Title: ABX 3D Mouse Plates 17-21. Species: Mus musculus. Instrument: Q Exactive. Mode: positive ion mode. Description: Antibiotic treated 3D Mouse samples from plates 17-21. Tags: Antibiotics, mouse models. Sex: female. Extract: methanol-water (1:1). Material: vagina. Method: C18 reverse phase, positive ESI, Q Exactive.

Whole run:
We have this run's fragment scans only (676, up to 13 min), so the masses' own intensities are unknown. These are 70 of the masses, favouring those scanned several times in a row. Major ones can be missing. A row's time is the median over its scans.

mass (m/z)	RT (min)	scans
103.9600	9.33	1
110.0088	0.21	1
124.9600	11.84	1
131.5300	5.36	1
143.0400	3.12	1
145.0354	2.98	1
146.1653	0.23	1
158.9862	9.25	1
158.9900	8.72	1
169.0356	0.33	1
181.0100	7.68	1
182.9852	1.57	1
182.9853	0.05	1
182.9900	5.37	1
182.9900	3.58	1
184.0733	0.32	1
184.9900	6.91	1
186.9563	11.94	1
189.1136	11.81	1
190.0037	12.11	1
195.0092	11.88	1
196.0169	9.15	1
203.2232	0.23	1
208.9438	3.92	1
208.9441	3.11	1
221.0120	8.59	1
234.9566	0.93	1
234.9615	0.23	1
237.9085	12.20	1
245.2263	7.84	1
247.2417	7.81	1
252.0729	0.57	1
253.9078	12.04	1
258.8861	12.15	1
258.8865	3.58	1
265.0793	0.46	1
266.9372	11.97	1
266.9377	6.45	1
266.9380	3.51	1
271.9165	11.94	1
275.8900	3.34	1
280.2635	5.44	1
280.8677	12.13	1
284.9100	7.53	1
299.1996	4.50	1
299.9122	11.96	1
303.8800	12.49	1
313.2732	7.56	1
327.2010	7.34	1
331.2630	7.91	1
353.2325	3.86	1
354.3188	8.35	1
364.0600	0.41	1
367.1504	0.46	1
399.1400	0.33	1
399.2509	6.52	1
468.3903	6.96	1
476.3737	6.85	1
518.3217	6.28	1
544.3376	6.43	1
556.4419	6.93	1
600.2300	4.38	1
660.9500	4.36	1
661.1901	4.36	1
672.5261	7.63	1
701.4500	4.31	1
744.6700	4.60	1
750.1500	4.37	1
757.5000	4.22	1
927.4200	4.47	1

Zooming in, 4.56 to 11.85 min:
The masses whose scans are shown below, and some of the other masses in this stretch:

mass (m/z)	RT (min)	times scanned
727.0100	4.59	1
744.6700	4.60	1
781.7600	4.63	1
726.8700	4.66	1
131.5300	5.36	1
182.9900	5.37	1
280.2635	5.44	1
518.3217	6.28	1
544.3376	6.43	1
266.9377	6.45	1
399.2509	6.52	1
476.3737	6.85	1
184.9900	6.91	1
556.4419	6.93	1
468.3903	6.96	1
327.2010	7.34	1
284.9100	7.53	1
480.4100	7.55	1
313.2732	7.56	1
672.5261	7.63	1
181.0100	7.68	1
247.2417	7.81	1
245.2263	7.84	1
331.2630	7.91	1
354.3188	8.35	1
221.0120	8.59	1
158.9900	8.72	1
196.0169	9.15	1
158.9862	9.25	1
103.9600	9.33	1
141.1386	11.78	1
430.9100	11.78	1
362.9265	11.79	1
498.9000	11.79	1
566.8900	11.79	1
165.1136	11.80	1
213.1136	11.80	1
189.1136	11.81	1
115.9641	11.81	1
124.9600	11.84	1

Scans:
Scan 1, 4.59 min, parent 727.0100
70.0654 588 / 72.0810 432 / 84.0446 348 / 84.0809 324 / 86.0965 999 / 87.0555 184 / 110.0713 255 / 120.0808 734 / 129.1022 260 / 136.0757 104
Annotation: Not annotated.

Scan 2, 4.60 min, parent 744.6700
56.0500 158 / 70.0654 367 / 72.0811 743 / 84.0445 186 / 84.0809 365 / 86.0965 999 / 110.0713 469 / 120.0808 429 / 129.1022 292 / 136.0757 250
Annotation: Not annotated.

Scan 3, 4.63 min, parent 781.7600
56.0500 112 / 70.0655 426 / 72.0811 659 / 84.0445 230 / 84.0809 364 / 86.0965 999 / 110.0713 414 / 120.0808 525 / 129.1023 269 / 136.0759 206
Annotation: Not annotated.

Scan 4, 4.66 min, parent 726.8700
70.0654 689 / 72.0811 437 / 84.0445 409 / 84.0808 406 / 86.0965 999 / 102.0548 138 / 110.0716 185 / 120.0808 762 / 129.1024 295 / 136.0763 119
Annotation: Unassigned.

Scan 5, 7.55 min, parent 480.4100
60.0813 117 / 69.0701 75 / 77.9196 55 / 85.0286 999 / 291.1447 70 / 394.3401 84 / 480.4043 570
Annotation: No annotation.

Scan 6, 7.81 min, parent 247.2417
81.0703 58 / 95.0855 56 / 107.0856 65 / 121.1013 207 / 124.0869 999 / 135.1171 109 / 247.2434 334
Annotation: Tentative composition C18H31+. This scan alone may not settle the call. Some main peaks are unassigned, so the spectrum may be mixed.

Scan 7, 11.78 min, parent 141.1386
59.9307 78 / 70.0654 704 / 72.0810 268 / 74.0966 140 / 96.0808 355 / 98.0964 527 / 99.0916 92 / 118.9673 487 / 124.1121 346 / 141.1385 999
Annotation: Ion C8H17N2+, likely [M+H]+ of C8H16N2; structure open.
Peak formulas, by exact mass: 141.1385 precursor | 124.1121 C8H14N+ (loss of NH3) | 99.0916 C5H11N2+ (loss of C3H6) | 98.0964 C6H12N+ (loss of C2H5N) | 96.0808 C6H10N+ (loss of C2H7N) | 74.0966 C4H12N+ (loss of C4H5N) | 72.0810 C4H10N+ (loss of C4H7N) | 70.0654 C4H8N+ (loss of C4H9N)

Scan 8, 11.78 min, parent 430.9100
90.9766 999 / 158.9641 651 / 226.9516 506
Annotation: Likely salt cluster ion.

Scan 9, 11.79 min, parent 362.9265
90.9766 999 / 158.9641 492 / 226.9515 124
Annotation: Likely salt cluster ion.

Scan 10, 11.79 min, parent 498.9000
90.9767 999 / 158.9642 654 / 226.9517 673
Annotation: Likely salt cluster ion.

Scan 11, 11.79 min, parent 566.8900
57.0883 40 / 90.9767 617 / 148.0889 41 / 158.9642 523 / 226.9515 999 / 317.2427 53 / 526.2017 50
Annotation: Likely salt cluster ion.

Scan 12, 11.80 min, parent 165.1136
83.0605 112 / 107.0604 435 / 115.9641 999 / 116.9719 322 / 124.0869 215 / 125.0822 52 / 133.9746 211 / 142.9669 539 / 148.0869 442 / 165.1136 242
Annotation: Tentative composition C8H13N4+. Some main peaks are unassigned, so the spectrum may be mixed.

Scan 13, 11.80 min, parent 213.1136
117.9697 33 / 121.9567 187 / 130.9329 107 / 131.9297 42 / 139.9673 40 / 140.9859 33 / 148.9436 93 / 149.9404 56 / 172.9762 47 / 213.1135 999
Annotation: The ion is C12H13N4+. Another ion of the same compound would help confirm this.

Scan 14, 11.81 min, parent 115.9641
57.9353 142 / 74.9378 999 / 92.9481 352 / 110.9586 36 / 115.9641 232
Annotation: Likely inorganic or metal-containing ion.

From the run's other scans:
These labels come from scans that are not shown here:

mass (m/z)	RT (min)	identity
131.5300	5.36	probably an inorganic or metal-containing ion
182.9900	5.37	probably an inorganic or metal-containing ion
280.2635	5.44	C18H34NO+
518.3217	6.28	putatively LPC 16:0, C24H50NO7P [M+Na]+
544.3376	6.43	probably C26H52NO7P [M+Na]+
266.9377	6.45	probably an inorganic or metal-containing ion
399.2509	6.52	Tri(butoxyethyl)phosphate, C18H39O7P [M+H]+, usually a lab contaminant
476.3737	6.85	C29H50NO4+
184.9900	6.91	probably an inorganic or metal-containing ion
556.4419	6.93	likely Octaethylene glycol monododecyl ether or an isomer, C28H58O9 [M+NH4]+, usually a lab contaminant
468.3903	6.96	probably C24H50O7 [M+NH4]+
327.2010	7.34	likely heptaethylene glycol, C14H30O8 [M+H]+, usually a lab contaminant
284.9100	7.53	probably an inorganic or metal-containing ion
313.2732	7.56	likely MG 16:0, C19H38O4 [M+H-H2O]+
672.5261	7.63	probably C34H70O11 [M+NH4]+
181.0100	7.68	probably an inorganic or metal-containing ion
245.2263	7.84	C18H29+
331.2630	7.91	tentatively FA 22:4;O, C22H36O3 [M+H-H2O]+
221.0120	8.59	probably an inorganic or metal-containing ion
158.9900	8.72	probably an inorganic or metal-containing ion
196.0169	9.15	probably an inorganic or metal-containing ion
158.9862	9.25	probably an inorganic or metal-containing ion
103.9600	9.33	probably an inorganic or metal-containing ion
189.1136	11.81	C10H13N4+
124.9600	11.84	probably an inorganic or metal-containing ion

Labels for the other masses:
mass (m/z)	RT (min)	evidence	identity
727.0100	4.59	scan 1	unassigned
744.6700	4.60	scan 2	unassigned
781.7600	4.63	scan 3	unassigned
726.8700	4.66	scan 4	unassigned
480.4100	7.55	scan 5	unassigned
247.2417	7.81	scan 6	tentatively C18H31+ (the spectrum may be mixed)
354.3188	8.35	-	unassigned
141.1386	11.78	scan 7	probably C8H16N2 [M+H]+
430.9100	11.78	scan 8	probably a salt cluster ion
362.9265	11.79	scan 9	probably a salt cluster ion
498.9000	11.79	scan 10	probably a salt cluster ion
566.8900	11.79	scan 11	probably a salt cluster ion
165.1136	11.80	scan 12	tentatively C8H13N4+ (the spectrum may be mixed)
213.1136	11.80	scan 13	probably C12H13N4+
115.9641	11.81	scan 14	probably an inorganic or metal-containing ion